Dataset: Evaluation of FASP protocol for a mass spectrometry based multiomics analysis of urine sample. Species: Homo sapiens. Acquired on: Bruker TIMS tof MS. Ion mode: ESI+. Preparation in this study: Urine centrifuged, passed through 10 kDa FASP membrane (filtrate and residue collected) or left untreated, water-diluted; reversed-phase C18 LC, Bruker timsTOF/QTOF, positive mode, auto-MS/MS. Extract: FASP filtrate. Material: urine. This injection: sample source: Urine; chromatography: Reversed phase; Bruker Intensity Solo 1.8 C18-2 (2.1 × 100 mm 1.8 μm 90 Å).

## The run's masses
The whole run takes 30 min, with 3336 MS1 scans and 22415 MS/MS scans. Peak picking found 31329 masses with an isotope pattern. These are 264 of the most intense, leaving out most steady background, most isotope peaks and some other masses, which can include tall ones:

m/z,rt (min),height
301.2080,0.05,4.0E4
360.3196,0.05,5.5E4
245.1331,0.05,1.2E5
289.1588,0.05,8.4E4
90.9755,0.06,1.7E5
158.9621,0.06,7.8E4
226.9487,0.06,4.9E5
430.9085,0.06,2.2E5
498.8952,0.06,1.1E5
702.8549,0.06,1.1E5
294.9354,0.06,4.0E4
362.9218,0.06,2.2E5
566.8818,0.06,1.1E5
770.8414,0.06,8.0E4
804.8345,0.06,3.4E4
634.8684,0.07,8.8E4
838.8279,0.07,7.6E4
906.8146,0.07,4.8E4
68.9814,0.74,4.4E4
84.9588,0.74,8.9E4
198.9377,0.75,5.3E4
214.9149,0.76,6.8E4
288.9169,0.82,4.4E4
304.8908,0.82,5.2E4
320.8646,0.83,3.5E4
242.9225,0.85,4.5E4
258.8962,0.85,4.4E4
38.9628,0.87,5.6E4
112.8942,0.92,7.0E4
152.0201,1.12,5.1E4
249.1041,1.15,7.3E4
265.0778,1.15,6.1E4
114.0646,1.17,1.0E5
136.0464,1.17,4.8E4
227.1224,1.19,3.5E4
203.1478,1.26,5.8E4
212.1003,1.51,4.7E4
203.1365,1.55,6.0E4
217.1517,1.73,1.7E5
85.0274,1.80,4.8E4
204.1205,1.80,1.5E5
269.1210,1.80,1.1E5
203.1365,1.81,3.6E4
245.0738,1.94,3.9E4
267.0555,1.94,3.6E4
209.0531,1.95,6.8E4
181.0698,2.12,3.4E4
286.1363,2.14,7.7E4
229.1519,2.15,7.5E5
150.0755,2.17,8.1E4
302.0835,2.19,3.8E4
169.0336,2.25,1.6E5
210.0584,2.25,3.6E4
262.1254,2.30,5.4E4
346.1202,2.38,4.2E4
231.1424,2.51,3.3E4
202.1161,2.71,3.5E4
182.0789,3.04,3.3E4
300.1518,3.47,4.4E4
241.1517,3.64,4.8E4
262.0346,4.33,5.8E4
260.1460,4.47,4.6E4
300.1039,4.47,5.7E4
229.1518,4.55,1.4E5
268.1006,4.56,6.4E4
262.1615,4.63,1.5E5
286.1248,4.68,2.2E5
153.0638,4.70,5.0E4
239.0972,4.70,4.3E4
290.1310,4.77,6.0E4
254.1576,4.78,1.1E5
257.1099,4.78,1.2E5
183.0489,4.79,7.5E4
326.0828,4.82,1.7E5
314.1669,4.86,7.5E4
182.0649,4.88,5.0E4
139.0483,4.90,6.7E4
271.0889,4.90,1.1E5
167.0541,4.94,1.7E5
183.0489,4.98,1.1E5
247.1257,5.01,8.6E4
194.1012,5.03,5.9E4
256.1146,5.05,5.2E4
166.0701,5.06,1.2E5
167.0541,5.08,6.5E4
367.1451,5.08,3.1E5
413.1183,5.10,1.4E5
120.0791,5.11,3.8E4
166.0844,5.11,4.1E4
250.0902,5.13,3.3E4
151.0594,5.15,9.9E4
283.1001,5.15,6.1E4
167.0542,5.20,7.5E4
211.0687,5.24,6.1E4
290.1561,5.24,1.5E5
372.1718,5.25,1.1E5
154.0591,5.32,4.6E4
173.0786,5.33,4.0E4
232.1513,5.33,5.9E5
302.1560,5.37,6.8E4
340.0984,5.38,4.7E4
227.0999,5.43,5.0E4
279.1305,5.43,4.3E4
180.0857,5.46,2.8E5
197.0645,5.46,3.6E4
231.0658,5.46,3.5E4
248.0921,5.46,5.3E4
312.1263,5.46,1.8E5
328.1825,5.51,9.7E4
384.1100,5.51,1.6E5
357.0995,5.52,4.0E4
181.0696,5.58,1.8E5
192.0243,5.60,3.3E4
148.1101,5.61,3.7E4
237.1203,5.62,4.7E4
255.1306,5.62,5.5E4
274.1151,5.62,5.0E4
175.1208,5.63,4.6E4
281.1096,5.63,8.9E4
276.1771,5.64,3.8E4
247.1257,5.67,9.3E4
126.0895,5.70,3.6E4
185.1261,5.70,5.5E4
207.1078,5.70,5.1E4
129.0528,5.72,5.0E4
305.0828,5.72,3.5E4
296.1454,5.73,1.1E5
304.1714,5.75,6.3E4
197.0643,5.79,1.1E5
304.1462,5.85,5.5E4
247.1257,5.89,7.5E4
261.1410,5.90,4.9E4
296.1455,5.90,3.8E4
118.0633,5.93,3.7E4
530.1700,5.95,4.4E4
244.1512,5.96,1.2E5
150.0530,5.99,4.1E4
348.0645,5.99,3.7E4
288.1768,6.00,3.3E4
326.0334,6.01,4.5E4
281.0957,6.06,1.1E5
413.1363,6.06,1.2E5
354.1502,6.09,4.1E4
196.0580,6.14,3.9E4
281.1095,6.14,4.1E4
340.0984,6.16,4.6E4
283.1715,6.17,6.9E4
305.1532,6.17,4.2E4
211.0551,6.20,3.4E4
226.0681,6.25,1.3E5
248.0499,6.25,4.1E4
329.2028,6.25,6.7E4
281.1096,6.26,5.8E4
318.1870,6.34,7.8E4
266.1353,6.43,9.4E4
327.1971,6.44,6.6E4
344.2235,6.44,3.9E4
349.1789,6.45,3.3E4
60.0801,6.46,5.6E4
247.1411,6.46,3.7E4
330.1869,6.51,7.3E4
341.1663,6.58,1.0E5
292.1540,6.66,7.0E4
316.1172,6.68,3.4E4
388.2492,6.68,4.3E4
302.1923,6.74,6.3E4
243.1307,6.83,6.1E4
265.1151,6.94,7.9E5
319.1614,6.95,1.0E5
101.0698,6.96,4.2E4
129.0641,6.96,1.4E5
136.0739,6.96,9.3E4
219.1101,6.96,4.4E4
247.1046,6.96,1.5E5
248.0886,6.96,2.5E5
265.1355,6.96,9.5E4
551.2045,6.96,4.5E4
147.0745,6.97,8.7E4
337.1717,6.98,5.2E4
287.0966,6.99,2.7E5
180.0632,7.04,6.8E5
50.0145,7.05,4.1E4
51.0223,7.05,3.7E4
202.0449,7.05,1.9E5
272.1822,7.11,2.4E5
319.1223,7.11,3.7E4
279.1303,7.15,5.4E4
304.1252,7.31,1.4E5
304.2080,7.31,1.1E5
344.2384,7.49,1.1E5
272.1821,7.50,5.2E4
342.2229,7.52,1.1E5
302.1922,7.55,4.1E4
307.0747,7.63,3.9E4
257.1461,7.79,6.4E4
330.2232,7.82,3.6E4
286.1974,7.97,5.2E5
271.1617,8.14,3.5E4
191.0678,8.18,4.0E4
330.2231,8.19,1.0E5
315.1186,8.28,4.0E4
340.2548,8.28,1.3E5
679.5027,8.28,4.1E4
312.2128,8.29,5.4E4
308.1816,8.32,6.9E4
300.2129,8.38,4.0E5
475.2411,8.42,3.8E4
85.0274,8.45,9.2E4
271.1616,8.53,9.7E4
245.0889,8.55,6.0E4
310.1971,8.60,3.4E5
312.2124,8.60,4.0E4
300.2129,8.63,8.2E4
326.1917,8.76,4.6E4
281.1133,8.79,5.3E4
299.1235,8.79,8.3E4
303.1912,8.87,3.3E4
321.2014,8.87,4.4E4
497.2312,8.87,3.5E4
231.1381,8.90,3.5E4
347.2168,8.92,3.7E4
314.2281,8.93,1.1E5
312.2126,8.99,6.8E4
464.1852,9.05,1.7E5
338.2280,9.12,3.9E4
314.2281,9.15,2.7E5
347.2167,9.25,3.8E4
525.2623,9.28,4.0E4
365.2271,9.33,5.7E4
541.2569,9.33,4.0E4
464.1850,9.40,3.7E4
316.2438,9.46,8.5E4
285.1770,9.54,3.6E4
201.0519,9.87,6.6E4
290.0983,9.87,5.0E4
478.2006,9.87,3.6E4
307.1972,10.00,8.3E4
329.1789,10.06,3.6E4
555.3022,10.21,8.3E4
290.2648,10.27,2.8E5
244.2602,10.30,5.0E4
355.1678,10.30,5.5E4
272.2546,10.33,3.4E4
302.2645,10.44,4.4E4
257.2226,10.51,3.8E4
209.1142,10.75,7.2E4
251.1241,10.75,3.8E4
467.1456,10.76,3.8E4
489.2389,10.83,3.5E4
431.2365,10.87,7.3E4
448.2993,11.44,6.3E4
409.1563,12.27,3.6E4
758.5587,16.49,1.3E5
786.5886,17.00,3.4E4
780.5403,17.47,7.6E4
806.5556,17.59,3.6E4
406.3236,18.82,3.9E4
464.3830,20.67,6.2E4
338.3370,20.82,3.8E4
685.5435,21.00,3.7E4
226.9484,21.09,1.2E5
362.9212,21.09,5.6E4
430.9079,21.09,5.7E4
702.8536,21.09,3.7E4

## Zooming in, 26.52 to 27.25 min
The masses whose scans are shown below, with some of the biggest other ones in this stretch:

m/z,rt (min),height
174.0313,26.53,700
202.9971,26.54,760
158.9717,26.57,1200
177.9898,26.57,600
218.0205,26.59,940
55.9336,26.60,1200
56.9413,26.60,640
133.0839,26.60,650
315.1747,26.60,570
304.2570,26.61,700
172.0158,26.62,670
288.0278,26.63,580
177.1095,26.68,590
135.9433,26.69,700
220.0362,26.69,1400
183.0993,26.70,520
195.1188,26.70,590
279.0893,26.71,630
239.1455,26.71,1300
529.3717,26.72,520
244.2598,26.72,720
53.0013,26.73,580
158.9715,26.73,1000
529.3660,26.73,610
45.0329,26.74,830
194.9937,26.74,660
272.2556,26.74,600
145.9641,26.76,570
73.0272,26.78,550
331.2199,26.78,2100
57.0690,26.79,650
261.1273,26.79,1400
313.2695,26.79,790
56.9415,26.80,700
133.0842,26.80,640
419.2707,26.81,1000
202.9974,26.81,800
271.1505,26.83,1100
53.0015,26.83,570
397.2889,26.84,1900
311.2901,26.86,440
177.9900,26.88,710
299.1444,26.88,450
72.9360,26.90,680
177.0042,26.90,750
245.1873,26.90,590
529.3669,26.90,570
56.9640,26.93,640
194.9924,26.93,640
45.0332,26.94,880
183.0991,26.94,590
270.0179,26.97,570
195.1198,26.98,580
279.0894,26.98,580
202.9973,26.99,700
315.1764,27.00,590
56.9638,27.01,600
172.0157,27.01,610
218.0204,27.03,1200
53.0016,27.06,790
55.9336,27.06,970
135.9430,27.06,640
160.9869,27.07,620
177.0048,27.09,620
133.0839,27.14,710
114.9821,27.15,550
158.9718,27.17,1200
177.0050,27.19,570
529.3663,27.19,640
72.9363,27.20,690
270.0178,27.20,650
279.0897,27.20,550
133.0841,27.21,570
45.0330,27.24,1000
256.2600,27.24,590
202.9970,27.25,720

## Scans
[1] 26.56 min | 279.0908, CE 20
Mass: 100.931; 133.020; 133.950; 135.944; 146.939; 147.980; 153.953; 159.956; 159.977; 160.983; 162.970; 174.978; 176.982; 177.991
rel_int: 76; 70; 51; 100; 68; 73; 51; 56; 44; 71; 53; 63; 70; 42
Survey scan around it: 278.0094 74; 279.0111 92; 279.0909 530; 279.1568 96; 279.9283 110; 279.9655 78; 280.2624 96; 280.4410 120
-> Tentative composition C18H16OP+. This scan alone may not settle the call. Some main peaks are unassigned, so the spectrum may be mixed.

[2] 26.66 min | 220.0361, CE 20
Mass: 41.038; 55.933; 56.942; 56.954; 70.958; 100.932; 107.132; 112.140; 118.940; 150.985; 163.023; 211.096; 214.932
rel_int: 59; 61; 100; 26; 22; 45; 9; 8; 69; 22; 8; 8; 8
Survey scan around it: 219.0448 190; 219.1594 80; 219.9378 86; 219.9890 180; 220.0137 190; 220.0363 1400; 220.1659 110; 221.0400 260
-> Reads as inorganic or metal-containing ion. Confidence 0.65.

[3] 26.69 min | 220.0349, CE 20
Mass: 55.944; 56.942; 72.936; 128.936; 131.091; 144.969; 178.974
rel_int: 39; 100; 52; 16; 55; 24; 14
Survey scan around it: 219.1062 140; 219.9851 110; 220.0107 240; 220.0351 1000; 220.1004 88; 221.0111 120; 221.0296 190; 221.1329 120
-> Reads as inorganic or metal-containing ion. Confidence 0.65.

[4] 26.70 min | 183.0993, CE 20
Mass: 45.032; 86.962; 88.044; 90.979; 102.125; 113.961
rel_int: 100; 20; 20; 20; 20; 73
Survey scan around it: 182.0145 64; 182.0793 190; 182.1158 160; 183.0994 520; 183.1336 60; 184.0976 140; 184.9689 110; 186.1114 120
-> Tentative composition C6H11N6O+. This scan alone may not settle the call. Some main peaks are unassigned, so the spectrum may be mixed.

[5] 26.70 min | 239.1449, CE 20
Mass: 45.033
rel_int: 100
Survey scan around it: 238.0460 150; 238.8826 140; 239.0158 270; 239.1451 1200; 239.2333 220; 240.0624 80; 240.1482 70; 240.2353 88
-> Likely formula C10H22O6 ([M+H]+, ion C10H23O6+). This scan alone may not settle the call. Confidence 0.91.
Assigned peaks: 45.033 = C2H5O+ (C8H18O5 lost)
Structure candidates for C10H22O6 [M+H]+, most likely first: pentaethylene glycol, OCCOCCOCCOCCOCCO (0.46) | none of these (0.54)

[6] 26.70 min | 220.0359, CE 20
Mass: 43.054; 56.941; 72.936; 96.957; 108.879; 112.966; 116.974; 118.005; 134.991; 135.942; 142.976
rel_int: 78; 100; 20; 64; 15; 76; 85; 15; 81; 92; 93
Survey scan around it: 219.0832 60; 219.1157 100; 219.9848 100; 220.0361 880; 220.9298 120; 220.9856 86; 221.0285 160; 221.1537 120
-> Reads as inorganic or metal-containing ion. Confidence 0.65.

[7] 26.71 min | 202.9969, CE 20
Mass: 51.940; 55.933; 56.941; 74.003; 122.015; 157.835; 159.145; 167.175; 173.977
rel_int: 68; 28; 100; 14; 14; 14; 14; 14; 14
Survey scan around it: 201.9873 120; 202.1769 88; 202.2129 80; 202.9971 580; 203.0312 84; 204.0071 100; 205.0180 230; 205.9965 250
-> Reads as inorganic or metal-containing ion. Confidence 0.65.

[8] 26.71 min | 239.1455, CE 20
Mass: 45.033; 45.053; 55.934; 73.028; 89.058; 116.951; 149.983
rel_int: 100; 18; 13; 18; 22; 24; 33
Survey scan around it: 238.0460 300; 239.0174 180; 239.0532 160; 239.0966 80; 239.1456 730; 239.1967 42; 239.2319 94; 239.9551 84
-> Likely formula C10H22O6 ([M+H]+, ion C10H23O6+). This scan alone may not settle the call. Confidence 0.92.
Assigned peaks: 45.033 = C2H5O+ (C8H18O5 lost) | 73.028 = C3H5O2+ | 89.058 = C4H9O2+ (C6H14O4 lost)
Structure candidates for C10H22O6 [M+H]+, most likely first: pentaethylene glycol, OCCOCCOCCOCCOCCO (0.46) | none of these (0.54)

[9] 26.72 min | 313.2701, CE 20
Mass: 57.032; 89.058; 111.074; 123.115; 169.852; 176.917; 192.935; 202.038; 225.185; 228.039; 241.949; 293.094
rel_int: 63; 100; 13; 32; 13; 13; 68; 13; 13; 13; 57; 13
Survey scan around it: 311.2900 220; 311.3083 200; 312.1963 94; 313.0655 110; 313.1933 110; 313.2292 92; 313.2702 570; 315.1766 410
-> A weak lead: FA 18:1;O methyl ester, C19H36O3, [M+H]+. This scan alone may not settle the call. Confidence 0.52.
Assigned peaks: 57.032 = C3H5O+ | 123.115 = C9H15+ (C10H22O3 lost) | 225.185 = C14H25O2+ (C5H12O lost)

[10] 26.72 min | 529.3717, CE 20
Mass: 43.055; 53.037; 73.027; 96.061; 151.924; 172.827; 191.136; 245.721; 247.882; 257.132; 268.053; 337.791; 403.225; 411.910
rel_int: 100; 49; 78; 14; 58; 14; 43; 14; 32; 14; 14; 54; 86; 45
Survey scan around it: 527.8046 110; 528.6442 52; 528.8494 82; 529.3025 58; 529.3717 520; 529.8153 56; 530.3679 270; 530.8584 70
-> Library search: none. Formula: undetermined. Fragments with one fitting formula: 73.027 C3H5O2+, 43.055 C3H7+.

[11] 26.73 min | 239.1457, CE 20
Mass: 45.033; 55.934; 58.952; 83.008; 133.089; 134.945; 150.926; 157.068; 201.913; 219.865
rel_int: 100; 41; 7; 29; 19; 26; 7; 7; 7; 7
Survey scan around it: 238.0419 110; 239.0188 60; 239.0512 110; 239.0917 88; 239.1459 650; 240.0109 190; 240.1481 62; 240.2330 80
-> Ion formula C10H23O6+; adduct and structure open. This scan alone may not settle the call. Some main peaks are unassigned, so the spectrum may be mixed.

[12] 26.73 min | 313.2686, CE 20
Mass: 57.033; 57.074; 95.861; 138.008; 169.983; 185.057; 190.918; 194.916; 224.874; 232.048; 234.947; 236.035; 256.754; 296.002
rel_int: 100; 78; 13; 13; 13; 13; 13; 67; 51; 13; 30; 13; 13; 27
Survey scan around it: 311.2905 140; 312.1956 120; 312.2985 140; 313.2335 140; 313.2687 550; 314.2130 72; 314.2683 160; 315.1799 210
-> Tentative composition C19H37O3+. This scan alone may not settle the call. Some main peaks are unassigned, so the spectrum may be mixed.

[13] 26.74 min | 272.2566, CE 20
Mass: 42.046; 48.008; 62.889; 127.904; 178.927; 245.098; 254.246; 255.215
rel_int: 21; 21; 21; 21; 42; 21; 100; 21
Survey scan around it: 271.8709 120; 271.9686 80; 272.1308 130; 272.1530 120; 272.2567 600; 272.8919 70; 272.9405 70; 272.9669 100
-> Tentative composition C16H34NO2+. Confidence 0.73. The spectrum may be mixed.
Assigned peaks: 254.246 = C16H32NO+ (H2O lost)
Structure candidates for C16H33NO2 [M+H]+, most likely first: 3-dehydrohexadecasphinganine, CCCCCCCCCCCCCC(=O)C(N)CO (0.14) | none of these (0.86)

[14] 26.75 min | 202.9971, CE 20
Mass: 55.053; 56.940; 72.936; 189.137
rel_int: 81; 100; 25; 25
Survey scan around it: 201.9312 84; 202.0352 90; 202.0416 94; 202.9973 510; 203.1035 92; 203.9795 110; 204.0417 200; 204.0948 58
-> Reads as inorganic or metal-containing ion. This scan alone may not settle the call. Confidence 0.78.

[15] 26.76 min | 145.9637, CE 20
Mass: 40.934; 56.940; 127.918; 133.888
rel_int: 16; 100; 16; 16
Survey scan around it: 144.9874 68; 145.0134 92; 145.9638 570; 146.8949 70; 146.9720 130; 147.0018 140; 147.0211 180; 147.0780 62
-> Reads as inorganic or metal-containing ion. Confidence 0.65.

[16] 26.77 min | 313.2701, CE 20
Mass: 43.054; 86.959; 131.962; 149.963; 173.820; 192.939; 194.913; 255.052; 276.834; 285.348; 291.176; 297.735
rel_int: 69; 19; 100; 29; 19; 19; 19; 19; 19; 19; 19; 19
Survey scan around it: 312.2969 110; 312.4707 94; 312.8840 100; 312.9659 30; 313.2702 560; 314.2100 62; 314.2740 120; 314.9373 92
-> Tentative composition C19H37O3+. This scan alone may not settle the call. Some main peaks are unassigned, so the spectrum may be mixed.

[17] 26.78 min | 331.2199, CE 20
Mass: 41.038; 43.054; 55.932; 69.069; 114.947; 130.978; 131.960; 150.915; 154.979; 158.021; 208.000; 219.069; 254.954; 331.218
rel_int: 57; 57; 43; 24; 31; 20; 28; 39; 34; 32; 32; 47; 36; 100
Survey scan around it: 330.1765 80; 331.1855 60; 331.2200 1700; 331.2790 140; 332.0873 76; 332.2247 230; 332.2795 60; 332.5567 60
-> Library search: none. Formula: undetermined. Fragments with one fitting formula: 69.069 C5H9+, 43.054 C3H7+, 41.038 C3H5+.

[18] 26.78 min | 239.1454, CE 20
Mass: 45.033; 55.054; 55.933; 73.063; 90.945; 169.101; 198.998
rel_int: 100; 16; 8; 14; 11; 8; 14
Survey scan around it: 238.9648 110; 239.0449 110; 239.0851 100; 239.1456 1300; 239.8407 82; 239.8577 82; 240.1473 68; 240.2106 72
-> [M+H]+ of C10H22O6, probably pentaethylene glycol, OCCOCCOCCOCCOCCO. Confidence 0.76. Likely class: Organooxygen compounds. This scan alone may not settle the call.
Assigned peaks: 45.033 = C2H5O+ (C8H18O5 lost) | 55.054 = C4H7+ | 73.063 = C4H9O+ (C6H14O5 lost)
Structure candidates for C10H22O6 [M+H]+, most likely first: pentaethylene glycol, OCCOCCOCCOCCOCCO (0.76) | none of these (0.24)

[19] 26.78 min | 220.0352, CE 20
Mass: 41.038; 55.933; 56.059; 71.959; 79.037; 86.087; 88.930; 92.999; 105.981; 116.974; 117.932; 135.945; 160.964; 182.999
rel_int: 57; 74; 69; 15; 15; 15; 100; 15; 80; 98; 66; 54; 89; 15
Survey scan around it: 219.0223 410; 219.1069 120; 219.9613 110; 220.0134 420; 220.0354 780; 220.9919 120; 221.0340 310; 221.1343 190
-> Reads as inorganic or metal-containing ion. Confidence 0.65.

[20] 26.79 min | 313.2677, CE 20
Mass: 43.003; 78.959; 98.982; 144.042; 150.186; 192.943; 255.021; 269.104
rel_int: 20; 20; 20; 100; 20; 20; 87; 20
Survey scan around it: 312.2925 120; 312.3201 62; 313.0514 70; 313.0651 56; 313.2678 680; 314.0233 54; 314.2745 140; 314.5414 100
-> Tentative composition C19H37O3+. This scan alone may not settle the call. Some main peaks are unassigned, so the spectrum may be mixed.

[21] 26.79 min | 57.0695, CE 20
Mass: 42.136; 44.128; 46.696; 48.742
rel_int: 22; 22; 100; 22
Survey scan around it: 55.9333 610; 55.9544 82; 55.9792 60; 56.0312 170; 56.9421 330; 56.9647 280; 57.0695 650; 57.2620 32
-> Tentative composition C4H9+. May be an in-source fragment. Some main peaks are unassigned, so the spectrum may be mixed.

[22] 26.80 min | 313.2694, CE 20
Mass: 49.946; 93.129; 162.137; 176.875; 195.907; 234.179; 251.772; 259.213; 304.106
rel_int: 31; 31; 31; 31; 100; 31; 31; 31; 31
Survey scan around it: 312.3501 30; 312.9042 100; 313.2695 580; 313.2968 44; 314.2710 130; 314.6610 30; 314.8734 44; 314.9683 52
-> Tentative composition C19H37O3+. This scan alone may not settle the call. Some main peaks are unassigned, so the spectrum may be mixed.

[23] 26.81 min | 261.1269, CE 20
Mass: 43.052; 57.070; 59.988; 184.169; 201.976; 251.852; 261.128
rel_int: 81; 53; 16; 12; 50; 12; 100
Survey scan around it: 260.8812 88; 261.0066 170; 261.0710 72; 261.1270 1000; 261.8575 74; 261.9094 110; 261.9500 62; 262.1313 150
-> Tentatively pentaethylene glycol, OCCOCCOCCOCCOCCO (C10H22O6, [M+Na]+). Another ion of the same compound would help confirm this. Confidence 0.70.
Assigned peaks: 43.052 = C3H7+ | 57.070 = C4H9+ | 261.128 = precursor

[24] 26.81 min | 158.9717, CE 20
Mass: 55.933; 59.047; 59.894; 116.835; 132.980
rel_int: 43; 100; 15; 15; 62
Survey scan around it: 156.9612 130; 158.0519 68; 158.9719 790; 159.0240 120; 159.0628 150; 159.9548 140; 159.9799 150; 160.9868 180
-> Reads as inorganic or metal-containing ion. Confidence 0.65.

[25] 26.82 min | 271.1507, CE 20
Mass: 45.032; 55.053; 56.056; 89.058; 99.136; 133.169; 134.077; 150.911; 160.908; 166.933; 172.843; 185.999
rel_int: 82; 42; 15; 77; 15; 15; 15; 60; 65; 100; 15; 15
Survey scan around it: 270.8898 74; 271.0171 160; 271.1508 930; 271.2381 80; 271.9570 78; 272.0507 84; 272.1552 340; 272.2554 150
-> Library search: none. Formula: undetermined. Fragments with one fitting formula: 89.058 C4H9O2+, 55.053 C4H7+, 45.032 C2H5O+. Commonly read as 89.058 (polyethylene glycol unit), though other structures fit.

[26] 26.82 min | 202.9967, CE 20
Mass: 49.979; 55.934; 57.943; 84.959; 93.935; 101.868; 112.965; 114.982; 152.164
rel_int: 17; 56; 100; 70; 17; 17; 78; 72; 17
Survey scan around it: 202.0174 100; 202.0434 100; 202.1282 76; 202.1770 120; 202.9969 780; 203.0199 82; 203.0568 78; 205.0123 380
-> Reads as inorganic or metal-containing ion. Confidence 0.65.

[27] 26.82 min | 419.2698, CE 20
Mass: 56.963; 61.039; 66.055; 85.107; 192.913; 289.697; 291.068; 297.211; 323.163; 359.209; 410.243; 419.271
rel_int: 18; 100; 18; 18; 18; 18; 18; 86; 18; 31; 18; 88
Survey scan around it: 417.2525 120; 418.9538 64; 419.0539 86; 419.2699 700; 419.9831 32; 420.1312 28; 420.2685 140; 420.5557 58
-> Tentative composition C23H40NaO5+. Another ion of the same compound would help confirm this. Some main peaks are unassigned, so the spectrum may be mixed.

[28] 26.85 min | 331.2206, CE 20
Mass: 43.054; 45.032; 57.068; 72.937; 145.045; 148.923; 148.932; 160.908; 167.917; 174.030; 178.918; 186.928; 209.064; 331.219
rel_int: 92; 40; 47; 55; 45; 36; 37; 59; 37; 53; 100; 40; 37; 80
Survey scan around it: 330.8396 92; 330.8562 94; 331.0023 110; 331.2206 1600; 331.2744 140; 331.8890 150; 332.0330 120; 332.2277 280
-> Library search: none. Formula: undetermined. Fragments with one fitting formula: 45.032 C2H5O+, 43.054 C3H7+.

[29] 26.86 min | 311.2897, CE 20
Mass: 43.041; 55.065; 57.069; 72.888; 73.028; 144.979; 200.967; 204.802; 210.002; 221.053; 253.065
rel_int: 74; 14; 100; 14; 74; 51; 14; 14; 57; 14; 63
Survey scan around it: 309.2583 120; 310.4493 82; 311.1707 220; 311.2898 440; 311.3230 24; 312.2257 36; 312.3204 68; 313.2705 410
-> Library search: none. Formula: undetermined. Fragments with one fitting formula: 73.028 C3H5O2+, 57.069 C4H9+.

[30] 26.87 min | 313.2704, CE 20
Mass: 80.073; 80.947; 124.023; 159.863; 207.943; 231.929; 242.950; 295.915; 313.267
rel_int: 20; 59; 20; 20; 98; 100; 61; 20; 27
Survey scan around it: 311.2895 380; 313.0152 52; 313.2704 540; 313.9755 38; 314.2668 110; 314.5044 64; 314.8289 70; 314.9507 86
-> Tentative composition C19H37O3+. This scan alone may not settle the call. Some main peaks are unassigned, so the spectrum may be mixed.

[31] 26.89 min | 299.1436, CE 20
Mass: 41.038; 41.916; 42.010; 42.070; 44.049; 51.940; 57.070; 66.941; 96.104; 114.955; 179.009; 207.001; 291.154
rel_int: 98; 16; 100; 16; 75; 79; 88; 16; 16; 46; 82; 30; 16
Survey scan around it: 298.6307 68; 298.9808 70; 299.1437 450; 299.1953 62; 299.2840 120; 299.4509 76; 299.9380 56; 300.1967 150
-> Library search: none. Formula: undetermined. Fragments with one fitting formula: 57.070 C4H9+, 44.049 C2H6N+, 41.038 C3H5+. The spectrum may be mixed.

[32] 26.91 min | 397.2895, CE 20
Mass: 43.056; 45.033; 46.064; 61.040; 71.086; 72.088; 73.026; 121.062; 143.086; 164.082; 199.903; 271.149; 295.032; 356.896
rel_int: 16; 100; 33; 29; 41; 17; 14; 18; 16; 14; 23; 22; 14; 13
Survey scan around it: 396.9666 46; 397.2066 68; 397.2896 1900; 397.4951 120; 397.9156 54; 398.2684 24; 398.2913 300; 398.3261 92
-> Tentatively nonoxynol 4, CCCCCCCCCc1ccc(OCCOCCOCCOCCO)cc1 (C23H40O5, [M+H]+). This scan alone may not settle the call. Confidence 0.52.
Assigned peaks: 43.056 = C3H7+ | 45.033 = C2H5O+ | 71.086 = C5H11+ | 73.026 = C3H5O2+ | 121.062 = C8H9O+ | 143.086 = C11H11+
Structure candidates for C23H40O5 [M+H]+, most likely first: nonoxynol 4, CCCCCCCCCc1ccc(OCCOCCOCCOCCO)cc1 (0.52) | none of these (0.48)

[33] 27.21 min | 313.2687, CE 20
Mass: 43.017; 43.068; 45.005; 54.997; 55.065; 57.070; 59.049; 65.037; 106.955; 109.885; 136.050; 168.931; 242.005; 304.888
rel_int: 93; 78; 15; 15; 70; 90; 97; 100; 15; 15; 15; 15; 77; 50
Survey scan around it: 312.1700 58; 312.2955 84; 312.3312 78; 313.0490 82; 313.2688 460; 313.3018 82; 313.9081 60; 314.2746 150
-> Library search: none. Candidate ion formulas, none certain: C19H37O3+, score 0.13. Fragments with one fitting formula: 59.049 C3H7O+, 57.070 C4H9+, 43.017 C2H3O+.

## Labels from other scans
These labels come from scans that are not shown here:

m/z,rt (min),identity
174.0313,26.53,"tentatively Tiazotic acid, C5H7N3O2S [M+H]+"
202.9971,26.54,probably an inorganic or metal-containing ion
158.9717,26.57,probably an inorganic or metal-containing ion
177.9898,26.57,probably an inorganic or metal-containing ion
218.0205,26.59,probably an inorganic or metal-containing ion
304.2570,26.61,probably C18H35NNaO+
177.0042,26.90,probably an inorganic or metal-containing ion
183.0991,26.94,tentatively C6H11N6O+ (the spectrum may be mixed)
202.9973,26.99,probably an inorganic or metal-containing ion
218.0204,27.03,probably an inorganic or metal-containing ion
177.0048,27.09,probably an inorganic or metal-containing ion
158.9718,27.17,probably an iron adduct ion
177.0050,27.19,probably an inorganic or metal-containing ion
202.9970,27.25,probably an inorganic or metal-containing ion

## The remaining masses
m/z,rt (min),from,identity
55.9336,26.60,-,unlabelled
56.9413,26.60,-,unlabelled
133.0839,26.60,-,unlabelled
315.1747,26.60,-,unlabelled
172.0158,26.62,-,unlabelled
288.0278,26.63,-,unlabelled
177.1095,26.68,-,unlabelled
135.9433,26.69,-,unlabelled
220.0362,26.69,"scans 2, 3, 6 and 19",probably an inorganic or metal-containing ion
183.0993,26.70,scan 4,tentatively C6H11N6O+ (the spectrum may be mixed)
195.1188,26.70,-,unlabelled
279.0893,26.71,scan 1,tentatively C18H16OP+ (the spectrum may be mixed)
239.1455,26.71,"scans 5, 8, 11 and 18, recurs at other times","likely pentaethylene glycol, C10H22O6 [M+H]+, usually a lab contaminant (perhaps background, or a peak's tail)"
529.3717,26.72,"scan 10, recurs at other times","unlabelled (perhaps background, or a peak's tail)"
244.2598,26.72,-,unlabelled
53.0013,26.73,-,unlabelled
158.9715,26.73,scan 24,probably an inorganic or metal-containing ion
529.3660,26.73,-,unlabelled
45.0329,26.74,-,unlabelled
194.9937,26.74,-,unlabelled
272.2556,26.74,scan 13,tentatively C16H34NO2+ (the spectrum may be mixed)
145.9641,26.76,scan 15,probably an inorganic or metal-containing ion
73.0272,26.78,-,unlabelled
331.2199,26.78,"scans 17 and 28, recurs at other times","unlabelled (perhaps background, or a peak's tail)"
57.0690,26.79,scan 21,tentatively C4H9+ (the spectrum may be mixed)
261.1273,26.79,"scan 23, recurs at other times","tentatively pentaethylene glycol, C10H22O6 [M+Na]+, usually a lab contaminant (perhaps background, or a peak's tail)"
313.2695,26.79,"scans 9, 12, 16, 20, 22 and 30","tentatively FA 18:1;O methyl ester, C19H36O3 [M+H]+"
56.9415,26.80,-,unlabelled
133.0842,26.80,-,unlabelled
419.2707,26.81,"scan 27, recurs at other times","tentatively C23H40NaO5+ (the spectrum may be mixed) (perhaps background, or a peak's tail)"
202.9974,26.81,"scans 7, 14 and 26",probably an inorganic or metal-containing ion
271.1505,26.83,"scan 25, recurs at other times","unlabelled (perhaps background, or a peak's tail)"
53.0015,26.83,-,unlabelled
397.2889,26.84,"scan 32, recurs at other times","tentatively nonoxynol 4, C23H40O5 [M+H]+, usually a lab contaminant (perhaps background, or a peak's tail)"
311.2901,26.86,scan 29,unlabelled
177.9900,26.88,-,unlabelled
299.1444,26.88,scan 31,unlabelled
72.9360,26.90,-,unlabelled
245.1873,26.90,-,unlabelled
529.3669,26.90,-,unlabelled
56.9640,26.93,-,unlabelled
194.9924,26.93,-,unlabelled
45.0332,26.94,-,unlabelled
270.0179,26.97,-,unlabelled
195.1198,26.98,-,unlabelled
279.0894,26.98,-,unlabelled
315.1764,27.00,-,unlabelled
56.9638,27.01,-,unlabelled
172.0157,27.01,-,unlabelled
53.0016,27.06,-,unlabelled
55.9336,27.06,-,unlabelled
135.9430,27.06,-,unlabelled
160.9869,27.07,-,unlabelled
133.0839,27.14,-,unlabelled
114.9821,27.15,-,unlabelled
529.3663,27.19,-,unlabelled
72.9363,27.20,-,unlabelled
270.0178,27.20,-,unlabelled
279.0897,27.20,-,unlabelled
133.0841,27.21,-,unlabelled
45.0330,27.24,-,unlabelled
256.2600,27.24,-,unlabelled